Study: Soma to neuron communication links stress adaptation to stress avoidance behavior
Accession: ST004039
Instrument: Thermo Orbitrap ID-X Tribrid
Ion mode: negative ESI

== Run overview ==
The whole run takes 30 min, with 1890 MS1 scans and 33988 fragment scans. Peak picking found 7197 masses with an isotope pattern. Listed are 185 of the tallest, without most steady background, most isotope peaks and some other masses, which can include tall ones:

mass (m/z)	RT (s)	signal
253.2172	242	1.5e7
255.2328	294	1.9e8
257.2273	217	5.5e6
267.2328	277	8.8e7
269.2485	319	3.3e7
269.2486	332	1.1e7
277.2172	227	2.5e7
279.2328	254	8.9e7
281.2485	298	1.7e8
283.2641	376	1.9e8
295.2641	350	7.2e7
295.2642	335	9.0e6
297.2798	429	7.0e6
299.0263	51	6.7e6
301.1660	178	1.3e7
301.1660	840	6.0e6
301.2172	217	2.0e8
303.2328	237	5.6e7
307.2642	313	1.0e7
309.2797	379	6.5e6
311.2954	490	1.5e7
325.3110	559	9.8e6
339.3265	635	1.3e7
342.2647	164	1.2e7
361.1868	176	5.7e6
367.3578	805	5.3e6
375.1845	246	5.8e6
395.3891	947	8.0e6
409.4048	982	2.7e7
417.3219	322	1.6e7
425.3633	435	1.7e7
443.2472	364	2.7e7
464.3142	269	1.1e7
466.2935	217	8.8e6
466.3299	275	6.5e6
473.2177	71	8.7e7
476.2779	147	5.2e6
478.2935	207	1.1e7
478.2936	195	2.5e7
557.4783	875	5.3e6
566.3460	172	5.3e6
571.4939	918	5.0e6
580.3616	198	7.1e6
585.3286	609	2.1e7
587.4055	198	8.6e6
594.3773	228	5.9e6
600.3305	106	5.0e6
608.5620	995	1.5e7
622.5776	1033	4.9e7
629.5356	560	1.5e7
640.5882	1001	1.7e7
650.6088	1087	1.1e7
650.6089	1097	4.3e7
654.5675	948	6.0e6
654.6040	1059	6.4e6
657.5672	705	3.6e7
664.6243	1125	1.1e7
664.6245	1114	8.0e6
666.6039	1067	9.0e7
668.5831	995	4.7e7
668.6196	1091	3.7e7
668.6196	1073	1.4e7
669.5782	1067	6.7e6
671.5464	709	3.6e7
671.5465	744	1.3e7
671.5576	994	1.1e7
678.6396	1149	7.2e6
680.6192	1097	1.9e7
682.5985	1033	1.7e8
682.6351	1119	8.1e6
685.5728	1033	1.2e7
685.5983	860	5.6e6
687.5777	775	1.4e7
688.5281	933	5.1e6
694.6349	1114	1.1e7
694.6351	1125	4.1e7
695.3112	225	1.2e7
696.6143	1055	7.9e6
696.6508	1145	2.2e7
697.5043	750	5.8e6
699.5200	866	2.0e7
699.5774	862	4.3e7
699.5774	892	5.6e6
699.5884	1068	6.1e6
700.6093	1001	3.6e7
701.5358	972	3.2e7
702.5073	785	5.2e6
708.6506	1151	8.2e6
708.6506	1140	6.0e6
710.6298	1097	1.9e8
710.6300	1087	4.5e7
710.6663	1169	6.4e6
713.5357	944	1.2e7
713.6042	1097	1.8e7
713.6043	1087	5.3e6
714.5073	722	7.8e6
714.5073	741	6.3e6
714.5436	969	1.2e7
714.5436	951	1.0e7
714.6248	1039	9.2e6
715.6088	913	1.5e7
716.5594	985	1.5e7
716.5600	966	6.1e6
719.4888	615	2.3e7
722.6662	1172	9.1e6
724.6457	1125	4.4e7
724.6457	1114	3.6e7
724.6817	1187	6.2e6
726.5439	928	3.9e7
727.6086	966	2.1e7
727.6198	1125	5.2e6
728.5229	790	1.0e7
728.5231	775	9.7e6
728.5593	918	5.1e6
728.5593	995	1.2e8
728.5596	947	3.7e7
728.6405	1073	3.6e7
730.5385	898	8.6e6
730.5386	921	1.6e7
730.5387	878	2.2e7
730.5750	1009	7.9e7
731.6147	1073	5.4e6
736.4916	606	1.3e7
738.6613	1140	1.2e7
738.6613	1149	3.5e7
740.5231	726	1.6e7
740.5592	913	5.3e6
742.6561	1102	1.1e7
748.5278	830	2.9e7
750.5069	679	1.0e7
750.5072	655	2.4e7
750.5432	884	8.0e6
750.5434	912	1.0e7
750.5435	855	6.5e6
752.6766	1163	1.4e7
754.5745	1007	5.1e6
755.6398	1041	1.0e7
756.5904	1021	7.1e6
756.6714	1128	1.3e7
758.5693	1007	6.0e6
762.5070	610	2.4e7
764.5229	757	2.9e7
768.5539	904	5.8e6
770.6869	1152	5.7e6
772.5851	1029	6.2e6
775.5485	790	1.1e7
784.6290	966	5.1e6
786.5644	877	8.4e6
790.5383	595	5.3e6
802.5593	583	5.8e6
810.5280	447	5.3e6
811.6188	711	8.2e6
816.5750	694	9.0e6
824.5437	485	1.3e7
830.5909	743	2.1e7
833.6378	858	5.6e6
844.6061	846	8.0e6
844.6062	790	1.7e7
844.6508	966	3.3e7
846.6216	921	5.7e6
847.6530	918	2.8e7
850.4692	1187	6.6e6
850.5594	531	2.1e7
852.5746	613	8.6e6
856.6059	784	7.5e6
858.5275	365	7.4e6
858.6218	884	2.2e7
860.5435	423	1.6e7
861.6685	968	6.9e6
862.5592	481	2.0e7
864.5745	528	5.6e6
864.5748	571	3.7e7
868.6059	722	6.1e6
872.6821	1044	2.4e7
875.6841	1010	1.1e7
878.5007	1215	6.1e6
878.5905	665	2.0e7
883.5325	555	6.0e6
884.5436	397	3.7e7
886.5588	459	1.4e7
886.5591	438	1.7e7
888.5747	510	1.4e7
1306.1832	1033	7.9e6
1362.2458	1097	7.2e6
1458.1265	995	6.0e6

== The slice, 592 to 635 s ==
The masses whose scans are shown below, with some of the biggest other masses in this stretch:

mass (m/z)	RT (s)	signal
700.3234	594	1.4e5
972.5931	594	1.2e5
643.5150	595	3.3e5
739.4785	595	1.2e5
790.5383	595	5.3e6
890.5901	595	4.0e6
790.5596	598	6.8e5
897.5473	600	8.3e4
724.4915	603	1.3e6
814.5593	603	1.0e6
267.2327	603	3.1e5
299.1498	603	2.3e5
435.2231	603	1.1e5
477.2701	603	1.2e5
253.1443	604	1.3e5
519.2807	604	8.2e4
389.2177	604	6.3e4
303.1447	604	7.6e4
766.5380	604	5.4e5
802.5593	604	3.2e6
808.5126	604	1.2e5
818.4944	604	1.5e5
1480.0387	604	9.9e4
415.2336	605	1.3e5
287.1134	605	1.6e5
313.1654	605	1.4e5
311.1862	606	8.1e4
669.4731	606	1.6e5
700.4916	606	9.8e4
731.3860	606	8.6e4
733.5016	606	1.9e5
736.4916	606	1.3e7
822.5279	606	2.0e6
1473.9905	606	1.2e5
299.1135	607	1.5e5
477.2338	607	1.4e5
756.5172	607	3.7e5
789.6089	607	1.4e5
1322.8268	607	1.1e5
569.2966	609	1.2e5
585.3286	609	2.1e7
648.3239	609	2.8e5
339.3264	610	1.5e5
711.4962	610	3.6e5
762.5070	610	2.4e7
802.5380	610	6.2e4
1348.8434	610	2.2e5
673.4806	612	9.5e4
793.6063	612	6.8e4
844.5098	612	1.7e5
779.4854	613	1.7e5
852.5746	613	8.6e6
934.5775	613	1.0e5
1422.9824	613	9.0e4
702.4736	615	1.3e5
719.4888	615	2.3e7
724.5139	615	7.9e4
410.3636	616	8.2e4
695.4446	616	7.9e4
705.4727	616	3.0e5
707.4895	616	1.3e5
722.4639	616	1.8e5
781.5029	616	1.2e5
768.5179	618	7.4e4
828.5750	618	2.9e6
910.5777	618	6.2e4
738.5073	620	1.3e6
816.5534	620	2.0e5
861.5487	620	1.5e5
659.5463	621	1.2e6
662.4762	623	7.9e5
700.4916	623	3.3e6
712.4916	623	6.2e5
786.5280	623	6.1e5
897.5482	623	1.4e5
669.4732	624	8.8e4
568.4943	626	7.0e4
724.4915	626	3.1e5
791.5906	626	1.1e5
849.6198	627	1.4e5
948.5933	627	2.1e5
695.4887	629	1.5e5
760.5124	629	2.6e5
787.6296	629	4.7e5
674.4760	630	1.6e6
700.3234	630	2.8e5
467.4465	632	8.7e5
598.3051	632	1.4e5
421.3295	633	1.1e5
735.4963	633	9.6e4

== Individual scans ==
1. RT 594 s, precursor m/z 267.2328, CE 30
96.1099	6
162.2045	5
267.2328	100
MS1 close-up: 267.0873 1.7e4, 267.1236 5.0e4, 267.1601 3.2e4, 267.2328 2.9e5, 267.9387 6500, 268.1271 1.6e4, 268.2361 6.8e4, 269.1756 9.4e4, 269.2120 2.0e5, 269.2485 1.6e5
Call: Best ion formula, uncertain: C17H31O2-. This ion alone may not settle the call.

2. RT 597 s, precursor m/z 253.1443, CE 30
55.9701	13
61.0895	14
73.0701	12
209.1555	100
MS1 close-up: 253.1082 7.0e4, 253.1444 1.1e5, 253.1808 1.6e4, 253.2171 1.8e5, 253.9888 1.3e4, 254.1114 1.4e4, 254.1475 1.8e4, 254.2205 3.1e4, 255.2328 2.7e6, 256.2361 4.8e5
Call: C14H21O4-; most likely C14H22O4 as [M-H]-. No structure assigned. The spectrum may be mixed.
Peak formulas, by exact mass:
- 209.1555 = C13H21O2- (loss of CO2)
Possible structures for C14H22O4 [M-H]- (probability):
- C=C1C(=O)OC(CCCCCCCC)C1C(=O)O 26%
- not listed 74%

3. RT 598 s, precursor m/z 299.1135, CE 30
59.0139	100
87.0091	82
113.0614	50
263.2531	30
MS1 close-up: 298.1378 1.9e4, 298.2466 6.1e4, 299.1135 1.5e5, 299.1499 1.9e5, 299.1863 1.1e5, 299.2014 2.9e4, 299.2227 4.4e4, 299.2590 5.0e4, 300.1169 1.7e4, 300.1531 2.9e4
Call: Best ion formula, uncertain: C14H19O7-. The spectrum may be mixed.
Peak formulas, by exact mass:
- 59.0139 = C2H3O2-
- 87.0091 = C3H3O3-
- 113.0614 = C6H9O2-

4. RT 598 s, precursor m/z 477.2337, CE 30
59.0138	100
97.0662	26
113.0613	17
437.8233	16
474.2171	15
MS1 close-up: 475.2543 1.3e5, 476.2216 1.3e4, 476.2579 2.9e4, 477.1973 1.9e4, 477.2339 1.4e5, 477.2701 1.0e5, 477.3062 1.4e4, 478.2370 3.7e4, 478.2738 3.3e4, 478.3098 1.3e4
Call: Best ion formula, uncertain: C22H37O11-.
Peak formulas, by exact mass:
- 59.0138 = C2H3O2-
- 97.0662 = C6H9O-
- 113.0613 = C6H9O2-

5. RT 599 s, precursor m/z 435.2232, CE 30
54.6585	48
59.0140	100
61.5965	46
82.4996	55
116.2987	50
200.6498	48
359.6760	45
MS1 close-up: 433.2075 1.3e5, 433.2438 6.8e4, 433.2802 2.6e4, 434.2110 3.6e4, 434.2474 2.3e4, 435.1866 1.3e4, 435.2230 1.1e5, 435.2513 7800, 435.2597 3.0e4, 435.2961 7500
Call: Best ion formula, uncertain: C20H35O10-. This scan alone may not settle the call. Much of the strong signal is not assigned to this ion.

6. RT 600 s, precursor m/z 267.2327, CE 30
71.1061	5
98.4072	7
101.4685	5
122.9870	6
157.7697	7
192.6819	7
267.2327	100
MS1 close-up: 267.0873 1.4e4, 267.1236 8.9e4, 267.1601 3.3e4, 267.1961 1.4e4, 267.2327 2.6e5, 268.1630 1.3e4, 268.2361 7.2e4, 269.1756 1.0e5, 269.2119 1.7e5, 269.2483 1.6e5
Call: The ion is C17H31O2-. This scan alone may not settle the call.

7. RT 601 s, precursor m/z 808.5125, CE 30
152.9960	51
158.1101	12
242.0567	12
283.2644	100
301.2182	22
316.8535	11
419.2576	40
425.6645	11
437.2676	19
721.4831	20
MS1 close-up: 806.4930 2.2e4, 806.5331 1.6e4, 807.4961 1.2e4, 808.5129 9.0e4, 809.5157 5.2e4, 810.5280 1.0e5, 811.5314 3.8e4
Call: Level 3: PS 18:0_20:5 | C44H76NO10P | [M-H]-. Chain lengths come from the fragments; sn-positions and double-bond positions are open.
Peak formulas, by exact mass:
- 152.9960 = C3H6O5P-
- 283.2644 = C18H35O2-
- 301.2182 = C20H29O2-
- 419.2576 = C21H40O6P-
- 437.2676 = C21H42O7P-

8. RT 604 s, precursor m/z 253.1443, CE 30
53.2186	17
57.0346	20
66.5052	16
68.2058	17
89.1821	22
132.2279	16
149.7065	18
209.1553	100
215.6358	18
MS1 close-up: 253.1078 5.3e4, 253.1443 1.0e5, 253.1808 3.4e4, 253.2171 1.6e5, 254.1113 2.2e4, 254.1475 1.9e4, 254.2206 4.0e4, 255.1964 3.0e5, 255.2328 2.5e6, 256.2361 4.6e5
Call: Tentatively C=C1C(=O)OC(CCCCCCCC)C1C(=O)O or a related isomer (C14H22O4, [M-H]-). The spectrum may be mixed.

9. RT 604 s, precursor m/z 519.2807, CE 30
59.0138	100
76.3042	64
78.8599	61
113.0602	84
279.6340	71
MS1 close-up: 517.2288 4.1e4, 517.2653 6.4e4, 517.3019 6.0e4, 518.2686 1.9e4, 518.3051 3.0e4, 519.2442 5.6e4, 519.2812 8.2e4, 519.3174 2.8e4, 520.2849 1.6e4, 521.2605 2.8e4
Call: Best ion formula, uncertain: C25H43O11-. This scan alone may not settle the call. Much of the strong signal is not assigned to this ion. The spectrum may be mixed.

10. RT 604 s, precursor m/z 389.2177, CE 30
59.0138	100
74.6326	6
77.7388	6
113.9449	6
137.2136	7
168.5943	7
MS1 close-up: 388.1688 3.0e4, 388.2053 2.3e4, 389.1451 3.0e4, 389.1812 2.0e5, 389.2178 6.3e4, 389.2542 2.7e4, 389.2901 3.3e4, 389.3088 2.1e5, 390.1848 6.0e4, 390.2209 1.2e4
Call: The ion is C19H33O8-. This scan alone may not settle the call. The spectrum may be mixed.
Peak formulas, by exact mass:
- 59.0138 = C2H3O2-

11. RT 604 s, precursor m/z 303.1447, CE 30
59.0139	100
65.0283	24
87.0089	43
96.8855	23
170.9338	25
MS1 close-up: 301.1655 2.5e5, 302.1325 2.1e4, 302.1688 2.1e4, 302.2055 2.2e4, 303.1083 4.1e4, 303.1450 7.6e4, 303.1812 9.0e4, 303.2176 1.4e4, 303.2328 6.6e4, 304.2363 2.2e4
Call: Best ion formula, uncertain: C14H23O7-. The spectrum may be mixed.
Peak formulas, by exact mass:
- 59.0139 = C2H3O2-
- 87.0089 = C3H3O3-

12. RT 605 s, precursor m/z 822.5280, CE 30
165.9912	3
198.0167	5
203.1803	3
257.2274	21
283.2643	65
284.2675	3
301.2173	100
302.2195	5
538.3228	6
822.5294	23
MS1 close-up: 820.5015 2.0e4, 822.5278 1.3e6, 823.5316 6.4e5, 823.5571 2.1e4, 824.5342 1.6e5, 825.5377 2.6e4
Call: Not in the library, but it fragments like PE 38:5 offset by +58.0055 = +C2H2O2. Ion C45H77NO10P-, neutral C45H78NO10P. The formula is firmer than the structure.
Peak formulas, by exact mass:
- 198.0167 = C4H9NO6P-
- 203.1803 = C15H23-
- 257.2274 = C19H29-
- 283.2643 = C18H35O2-
- 301.2173 = C20H29O2-
- 822.5294 = C45H77NO10P- (precursor)

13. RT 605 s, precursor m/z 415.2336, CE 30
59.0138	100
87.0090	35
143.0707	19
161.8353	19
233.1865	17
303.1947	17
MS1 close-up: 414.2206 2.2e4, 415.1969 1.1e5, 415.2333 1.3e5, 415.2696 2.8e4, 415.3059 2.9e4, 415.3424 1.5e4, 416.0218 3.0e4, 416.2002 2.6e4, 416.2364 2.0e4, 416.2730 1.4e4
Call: The ion is C21H35O8-.
Peak formulas, by exact mass:
- 59.0138 = C2H3O2-
- 87.0090 = C3H3O3-
- 143.0707 = C7H11O3-

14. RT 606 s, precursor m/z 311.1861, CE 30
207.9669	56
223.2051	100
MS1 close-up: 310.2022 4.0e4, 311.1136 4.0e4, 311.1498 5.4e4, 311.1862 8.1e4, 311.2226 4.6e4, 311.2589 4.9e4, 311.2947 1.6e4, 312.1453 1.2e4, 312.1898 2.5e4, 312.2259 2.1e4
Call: Best ion formula, uncertain: C17H27O5-. This scan alone may not settle the call. The spectrum may be mixed.

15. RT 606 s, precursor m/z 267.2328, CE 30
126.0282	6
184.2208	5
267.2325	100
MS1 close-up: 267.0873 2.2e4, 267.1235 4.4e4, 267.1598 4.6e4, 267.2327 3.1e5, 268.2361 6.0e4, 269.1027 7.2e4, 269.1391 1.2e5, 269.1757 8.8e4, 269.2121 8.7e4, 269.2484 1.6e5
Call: The ion is C17H31O2-. This scan alone may not settle the call.

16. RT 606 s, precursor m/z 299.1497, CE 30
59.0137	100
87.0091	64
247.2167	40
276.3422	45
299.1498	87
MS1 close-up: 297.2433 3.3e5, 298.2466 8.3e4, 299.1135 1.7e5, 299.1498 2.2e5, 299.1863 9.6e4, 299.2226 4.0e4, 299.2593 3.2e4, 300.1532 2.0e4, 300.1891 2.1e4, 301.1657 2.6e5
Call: Best ion formula, uncertain: C15H23O6-. The spectrum may be mixed.
Peak formulas, by exact mass:
- 59.0137 = C2H3O2-
- 87.0091 = C3H3O3-
- 299.1498 = C15H23O6- (precursor)

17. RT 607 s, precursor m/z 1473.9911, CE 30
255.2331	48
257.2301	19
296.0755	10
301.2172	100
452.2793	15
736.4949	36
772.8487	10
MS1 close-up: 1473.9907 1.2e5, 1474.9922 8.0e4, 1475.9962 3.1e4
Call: Lipid PE 36:5 (C41H72NO8P, [2M-H]-); chains and positions are not fixed. This ion alone may not settle the call.
Peak formulas, by exact mass:
- 255.2331 = C16H31O2-

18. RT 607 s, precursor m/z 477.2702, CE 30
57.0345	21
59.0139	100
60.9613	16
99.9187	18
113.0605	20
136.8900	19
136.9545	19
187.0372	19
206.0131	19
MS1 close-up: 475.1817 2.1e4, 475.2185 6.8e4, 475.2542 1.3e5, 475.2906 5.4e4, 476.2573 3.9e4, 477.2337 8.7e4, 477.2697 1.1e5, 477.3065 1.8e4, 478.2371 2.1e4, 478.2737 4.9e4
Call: Best ion formula, uncertain: C23H41O10-. This ion alone may not settle the call.
Peak formulas, by exact mass:
- 57.0345 = C3H5O-
- 59.0139 = C2H3O2-
- 113.0605 = C6H9O2-

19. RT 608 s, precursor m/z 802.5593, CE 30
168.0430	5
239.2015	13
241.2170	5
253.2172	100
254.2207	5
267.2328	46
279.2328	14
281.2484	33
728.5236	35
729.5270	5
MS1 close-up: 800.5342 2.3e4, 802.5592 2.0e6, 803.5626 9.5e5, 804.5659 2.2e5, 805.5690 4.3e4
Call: PC 16:1_17:1, C41H78NO8P, [M+CH3COO]-; phosphatidylcholine by its class-specific fragments.
Peak formulas, by exact mass:
- 168.0430 = C4H11NO4P-
- 239.2015 = C15H27O2-
- 241.2170 = C15H29O2-
- 253.2172 = C16H29O2-
- 267.2328 = C17H31O2-
- 279.2328 = C18H31O2-
- 281.2484 = C18H33O2-
- 728.5236 = C40H75NO8P- (loss of C3H6O2)

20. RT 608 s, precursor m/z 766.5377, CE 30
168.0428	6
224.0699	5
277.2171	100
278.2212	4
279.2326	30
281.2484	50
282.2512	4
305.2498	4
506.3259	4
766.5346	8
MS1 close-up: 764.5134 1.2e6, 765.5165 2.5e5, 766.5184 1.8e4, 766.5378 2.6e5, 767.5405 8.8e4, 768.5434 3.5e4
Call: The ion is C43H77NO8P-. Class: Glycerophospholipids.
Peak formulas, by exact mass:
- 168.0428 = C4H11NO4P-
- 224.0699 = C7H15NO5P-
- 277.2171 = C18H29O2-
- 279.2326 = C18H31O2-
- 281.2484 = C18H33O2-
- 506.3259 = C25H49NO7P-
- 766.5346 = C43H77NO8P- (precursor)

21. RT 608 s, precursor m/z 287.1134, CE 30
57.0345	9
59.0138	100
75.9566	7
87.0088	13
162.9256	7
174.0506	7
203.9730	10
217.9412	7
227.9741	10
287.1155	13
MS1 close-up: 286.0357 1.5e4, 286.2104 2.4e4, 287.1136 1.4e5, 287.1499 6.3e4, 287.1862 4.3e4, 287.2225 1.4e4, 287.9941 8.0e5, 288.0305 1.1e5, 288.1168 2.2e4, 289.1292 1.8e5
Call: Best ion formula, uncertain: C13H19O7-.
Peak formulas, by exact mass:
- 57.0345 = C3H5O-
- 59.0138 = C2H3O2-
- 87.0088 = C3H3O3-
- 287.1155 = C13H19O7- (precursor)

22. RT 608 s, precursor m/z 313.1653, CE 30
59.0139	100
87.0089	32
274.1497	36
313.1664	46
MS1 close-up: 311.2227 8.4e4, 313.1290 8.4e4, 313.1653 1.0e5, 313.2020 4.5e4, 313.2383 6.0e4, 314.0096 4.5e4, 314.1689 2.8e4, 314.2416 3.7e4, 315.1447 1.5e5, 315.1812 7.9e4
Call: The ion is C16H25O6-.
Peak formulas, by exact mass:
- 59.0139 = C2H3O2-
- 87.0089 = C3H3O3-
- 313.1664 = C16H25O6- (precursor)

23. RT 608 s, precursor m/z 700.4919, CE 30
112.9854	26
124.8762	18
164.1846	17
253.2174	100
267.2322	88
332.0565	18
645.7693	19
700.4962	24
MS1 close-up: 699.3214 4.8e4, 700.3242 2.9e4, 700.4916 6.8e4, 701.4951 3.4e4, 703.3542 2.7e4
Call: C38H71NO8P-; most likely C38H72NO8P as [M-H]-. No structure assigned. Class: Glycerophospholipids.
Peak formulas, by exact mass:
- 253.2174 = C16H29O2-
- 267.2322 = C17H31O2-
- 700.4962 = C38H71NO8P- (precursor)

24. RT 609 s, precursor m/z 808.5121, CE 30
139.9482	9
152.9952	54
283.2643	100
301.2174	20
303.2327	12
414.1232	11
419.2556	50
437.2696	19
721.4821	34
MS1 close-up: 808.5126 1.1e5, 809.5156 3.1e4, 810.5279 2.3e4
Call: Fragments are those of a phosphatidylserine. Mass fits PS 18:0_20:5, C44H76NO10P, as [M-H]-.
Peak formulas, by exact mass:
- 152.9952 = C3H6O5P-
- 283.2643 = C18H35O2-
- 301.2174 = C20H29O2-
- 303.2327 = C20H31O2-
- 414.1232 = C22H23O6P-•
- 419.2556 = C21H40O6P-
- 437.2696 = C28H37O4-
- 721.4821 = C41H70O8P- (loss of C3H5NO2)

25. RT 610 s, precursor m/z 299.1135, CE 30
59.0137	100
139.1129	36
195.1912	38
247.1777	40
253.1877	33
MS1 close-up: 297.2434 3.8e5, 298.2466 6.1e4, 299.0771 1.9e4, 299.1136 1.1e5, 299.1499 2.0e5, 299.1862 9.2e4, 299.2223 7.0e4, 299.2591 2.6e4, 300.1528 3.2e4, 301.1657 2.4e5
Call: The ion is C14H19O7-. This scan alone may not settle the call. The spectrum may be mixed.
Peak formulas, by exact mass:
- 59.0137 = C2H3O2-
- 139.1129 = C9H15O-

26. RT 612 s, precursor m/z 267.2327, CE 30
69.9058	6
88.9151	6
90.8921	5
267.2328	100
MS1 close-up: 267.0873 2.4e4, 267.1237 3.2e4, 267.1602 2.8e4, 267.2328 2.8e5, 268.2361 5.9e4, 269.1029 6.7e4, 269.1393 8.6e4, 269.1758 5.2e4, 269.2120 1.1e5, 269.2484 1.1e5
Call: The ion is C17H31O2-. This scan alone may not settle the call.

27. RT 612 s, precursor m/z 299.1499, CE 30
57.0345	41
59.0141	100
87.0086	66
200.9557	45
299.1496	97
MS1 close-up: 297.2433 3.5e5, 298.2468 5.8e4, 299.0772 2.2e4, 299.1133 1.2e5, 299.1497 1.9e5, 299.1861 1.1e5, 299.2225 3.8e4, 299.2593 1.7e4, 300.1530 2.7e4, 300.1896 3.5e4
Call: Best ion formula, uncertain: C15H23O6-. The spectrum may be mixed.
Peak formulas, by exact mass:
- 57.0345 = C3H5O-
- 59.0141 = C2H3O2-
- 87.0086 = C3H3O3-
- 299.1496 = C15H23O6- (precursor)

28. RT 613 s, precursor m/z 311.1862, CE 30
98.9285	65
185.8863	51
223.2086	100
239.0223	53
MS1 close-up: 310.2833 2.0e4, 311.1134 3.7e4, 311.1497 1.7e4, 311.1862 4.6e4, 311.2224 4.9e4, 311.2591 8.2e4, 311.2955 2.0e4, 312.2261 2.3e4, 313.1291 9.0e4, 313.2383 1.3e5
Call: The ion is C17H27O5-. This scan alone may not settle the call. The spectrum may be mixed.

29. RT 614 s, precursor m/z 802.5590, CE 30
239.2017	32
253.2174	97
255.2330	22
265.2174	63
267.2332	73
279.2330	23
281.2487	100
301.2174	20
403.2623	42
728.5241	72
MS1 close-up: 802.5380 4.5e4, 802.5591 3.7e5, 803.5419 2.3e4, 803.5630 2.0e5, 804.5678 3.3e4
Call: phosphatidylcholine; PC 33:2; C41H78NO8P; [M+CH3COO]-.
Peak formulas, by exact mass:
- 239.2017 = C15H27O2-
- 253.2174 = C16H29O2-
- 255.2330 = C16H31O2-
- 265.2174 = C17H29O2-
- 267.2332 = C17H31O2-
- 279.2330 = C18H31O2-
- 281.2487 = C18H33O2-
- 301.2174 = C20H29O2-
- 403.2623 = C21H40O5P-
- 728.5241 = C40H75NO8P- (loss of C3H6O2)

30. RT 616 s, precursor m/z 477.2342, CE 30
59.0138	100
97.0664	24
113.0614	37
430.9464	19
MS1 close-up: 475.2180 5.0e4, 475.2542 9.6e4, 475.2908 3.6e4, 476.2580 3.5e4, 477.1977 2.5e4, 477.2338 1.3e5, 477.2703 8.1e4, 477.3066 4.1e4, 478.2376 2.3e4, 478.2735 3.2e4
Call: Best ion formula, uncertain: C22H37O11-. This scan alone may not settle the call. The spectrum may be mixed.
Peak formulas, by exact mass:
- 59.0138 = C2H3O2-
- 97.0664 = C6H9O-
- 113.0614 = C6H9O2-

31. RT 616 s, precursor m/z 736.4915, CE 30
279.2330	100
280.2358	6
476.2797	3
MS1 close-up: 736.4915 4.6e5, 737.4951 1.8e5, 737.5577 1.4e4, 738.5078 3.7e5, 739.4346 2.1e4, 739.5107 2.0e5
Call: Comes out with scan 17, and the two masses fit one molecule, C41H72NO8P, as [2M-H]- there and [M-H]- here. The ion is then C41H71NO8P-.
Peak formulas, by exact mass:
- 279.2330 = C18H31O2-

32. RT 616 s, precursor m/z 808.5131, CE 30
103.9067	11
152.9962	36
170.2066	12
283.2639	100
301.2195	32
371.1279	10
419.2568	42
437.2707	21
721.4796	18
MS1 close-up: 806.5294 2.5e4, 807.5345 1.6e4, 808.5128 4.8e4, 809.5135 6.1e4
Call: C44H76NO10P, [M-H]-: PS 38:5 or an isomer (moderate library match).
Peak formulas, by exact mass:
- 152.9962 = C3H6O5P-
- 283.2639 = C18H35O2-
- 419.2568 = C21H40O6P-

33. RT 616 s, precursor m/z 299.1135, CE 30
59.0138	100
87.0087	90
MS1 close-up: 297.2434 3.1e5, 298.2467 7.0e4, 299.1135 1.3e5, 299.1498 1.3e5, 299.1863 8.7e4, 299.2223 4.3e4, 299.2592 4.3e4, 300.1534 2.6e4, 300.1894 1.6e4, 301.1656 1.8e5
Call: The ion is C14H19O7-. This scan alone may not settle the call. The spectrum may be mixed.
Peak formulas, by exact mass:
- 59.0138 = C2H3O2-
- 87.0087 = C3H3O3-

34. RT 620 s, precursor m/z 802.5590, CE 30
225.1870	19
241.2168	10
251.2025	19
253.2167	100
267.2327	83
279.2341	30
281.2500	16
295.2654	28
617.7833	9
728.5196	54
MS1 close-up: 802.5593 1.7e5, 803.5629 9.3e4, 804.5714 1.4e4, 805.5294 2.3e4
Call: Level 3: PC 16:1_17:1 | C41H78NO8P | [M+CH3COO]-.
Peak formulas, by exact mass:
- 241.2168 = C15H29O2-
- 251.2025 = C16H27O2-
- 253.2167 = C16H29O2-
- 267.2327 = C17H31O2-

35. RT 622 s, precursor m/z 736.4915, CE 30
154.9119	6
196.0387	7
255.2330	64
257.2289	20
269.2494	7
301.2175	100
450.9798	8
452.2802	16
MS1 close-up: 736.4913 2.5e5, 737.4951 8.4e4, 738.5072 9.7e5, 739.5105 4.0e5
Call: This mass peaks at the same time as that of scan 17, and together they fit one molecule, C41H72NO8P, as [2M-H]- there and [M-H]- here. Lipid: PE 16:0_20:5 (C41H72NO8P, [M-H]-).
Peak formulas, by exact mass:
- 196.0387 = C5H11NO5P-
- 255.2330 = C16H31O2-
- 269.2494 = C17H33O2-
- 301.2175 = C20H29O2-

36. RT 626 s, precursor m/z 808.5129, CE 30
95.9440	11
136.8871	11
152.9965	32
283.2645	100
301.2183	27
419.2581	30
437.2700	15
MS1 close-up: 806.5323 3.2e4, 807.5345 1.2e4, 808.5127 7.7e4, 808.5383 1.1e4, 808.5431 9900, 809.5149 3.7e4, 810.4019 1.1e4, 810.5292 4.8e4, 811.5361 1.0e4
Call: The ion is C44H75NO10P-. Class: Glycerophospholipids.
Peak formulas, by exact mass:
- 152.9965 = C3H6O5P-
- 283.2645 = C18H35O2-
- 419.2581 = C28H35O3-
- 437.2700 = C28H37O4-

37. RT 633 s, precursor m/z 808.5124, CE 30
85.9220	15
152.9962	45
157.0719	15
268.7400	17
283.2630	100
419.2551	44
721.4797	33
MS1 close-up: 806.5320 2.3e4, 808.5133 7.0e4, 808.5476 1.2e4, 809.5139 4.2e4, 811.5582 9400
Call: The ion is C44H75NO10P-.

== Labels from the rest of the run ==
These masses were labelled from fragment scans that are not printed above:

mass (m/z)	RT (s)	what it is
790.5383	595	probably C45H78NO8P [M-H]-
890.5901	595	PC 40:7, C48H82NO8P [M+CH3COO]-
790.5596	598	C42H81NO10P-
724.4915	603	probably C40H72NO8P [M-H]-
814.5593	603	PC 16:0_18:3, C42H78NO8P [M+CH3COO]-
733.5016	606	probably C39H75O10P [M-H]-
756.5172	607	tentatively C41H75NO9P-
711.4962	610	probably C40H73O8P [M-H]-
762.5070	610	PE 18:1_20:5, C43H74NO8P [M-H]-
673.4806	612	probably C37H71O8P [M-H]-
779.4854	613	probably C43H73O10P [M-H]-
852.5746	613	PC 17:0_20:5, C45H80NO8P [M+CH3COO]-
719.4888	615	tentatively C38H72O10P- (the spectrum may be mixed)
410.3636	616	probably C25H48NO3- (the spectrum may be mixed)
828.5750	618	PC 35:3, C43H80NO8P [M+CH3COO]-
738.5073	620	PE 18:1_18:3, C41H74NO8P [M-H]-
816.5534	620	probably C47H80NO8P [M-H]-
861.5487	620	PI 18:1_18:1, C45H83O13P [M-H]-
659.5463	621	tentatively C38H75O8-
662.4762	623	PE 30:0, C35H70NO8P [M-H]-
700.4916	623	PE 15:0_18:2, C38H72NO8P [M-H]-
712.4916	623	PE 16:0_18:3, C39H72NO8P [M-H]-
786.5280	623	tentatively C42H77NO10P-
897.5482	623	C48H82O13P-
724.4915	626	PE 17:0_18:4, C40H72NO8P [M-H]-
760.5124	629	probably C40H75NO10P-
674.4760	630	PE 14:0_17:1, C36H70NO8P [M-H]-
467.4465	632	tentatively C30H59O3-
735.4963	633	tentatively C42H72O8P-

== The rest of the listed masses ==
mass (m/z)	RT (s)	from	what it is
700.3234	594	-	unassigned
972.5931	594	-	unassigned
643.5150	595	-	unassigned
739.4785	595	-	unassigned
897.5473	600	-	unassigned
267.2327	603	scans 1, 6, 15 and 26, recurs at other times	tentatively C17H31O2- (perhaps background, or a peak's tail)
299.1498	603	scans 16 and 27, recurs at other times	tentatively C15H23O6- (the spectrum may be mixed) (perhaps background, or a peak's tail)
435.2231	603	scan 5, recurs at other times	tentatively C20H35O10- (the spectrum may be mixed) (perhaps background, or a peak's tail)
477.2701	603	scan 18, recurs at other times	tentatively C23H41O10- (perhaps background, or a peak's tail)
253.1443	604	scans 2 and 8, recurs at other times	tentatively C=C1C(=O)OC(CCCCCCCC)C1C(=O)O or an isomer, C14H22O4 [M-H]- (the spectrum may be mixed) (perhaps background, or a peak's tail)
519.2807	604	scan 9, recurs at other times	tentatively C25H43O11- (the spectrum may be mixed) (perhaps background, or a peak's tail)
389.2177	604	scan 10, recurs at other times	probably C19H33O8- (the spectrum may be mixed) (perhaps background, or a peak's tail)
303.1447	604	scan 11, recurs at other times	tentatively C14H23O7- (the spectrum may be mixed) (perhaps background, or a peak's tail)
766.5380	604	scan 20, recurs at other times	C43H77NO8P- (perhaps background, or a peak's tail)
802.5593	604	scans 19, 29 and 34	PC 16:1_17:1, C41H78NO8P [M+CH3COO]-
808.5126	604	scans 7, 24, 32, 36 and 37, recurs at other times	PS 18:0_20:5, C44H76NO10P [M-H]- (perhaps background, or a peak's tail)
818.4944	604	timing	probably [M-H+CH3COONa]- of the molecule that gives 736.4916 (PE 16:0_20:5)
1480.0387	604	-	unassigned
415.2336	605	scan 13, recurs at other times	C21H35O8- (perhaps background, or a peak's tail)
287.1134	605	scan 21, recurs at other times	tentatively C13H19O7- (perhaps background, or a peak's tail)
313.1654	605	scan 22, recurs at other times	C16H25O6- (perhaps background, or a peak's tail)
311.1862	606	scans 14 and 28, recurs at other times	tentatively C17H27O5- (the spectrum may be mixed) (perhaps background, or a peak's tail)
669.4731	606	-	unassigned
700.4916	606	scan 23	probably C38H72NO8P [M-H]-
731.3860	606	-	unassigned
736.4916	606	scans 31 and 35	PE 16:0_20:5, C41H72NO8P [M-H]-
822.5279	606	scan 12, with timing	C45H77NO10P-, though it may just be [M-H+HCOONa]- of the molecule that gives 814.5593 (PC 16:0_18:3)
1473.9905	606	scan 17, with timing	probably [2M-H]- of the molecule that gives 736.4916 (PE 16:0_20:5)
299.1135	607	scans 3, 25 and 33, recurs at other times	tentatively C14H19O7- (the spectrum may be mixed) (perhaps background, or a peak's tail)
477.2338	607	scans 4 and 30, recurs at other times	tentatively C22H37O11- (perhaps background, or a peak's tail)
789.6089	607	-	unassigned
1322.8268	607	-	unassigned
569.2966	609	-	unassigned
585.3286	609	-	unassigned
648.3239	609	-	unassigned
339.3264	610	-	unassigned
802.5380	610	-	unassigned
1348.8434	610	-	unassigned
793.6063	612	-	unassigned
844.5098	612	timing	probably [M-H+CH3COONa]- of the molecule that gives 762.5070 (PE 18:1_20:5)
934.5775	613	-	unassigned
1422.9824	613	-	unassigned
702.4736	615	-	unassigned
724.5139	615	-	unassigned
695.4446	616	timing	probably [M+Cl]- of the molecule that gives 719.4888 (tentatively C36H69O8P)
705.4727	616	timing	probably [M+HCOO]- of the molecule that gives 719.4888 (tentatively C36H69O8P)
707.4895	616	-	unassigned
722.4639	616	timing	probably [M+NO3]- of the molecule that gives 719.4888 (tentatively C36H69O8P)
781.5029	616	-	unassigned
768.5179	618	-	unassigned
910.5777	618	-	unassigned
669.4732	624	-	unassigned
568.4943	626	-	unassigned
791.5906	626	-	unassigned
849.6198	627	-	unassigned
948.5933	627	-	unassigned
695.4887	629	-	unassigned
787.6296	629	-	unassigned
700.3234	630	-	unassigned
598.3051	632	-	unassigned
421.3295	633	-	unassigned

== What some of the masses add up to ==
- At 606 s, 3 masses probably come from one molecule, PE 16:0_20:5 (C41H72NO8P): 736.4916 [M-H]-, 818.4944 [M-H+CH3COONa]- and 1473.9905 [2M-H]-.
- At 610 s, 2 masses probably come from one molecule, PE 18:1_20:5 (C43H74NO8P): 762.5070 [M-H]- and 844.5098 [M-H+CH3COONa]-.
- At 615 s, 4 masses probably come from one molecule, C36H69O8P: 719.4888 [M+CH3COO]-, 705.4727 [M+HCOO]-, 695.4446 [M+Cl]- and 722.4639 [M+NO3]-.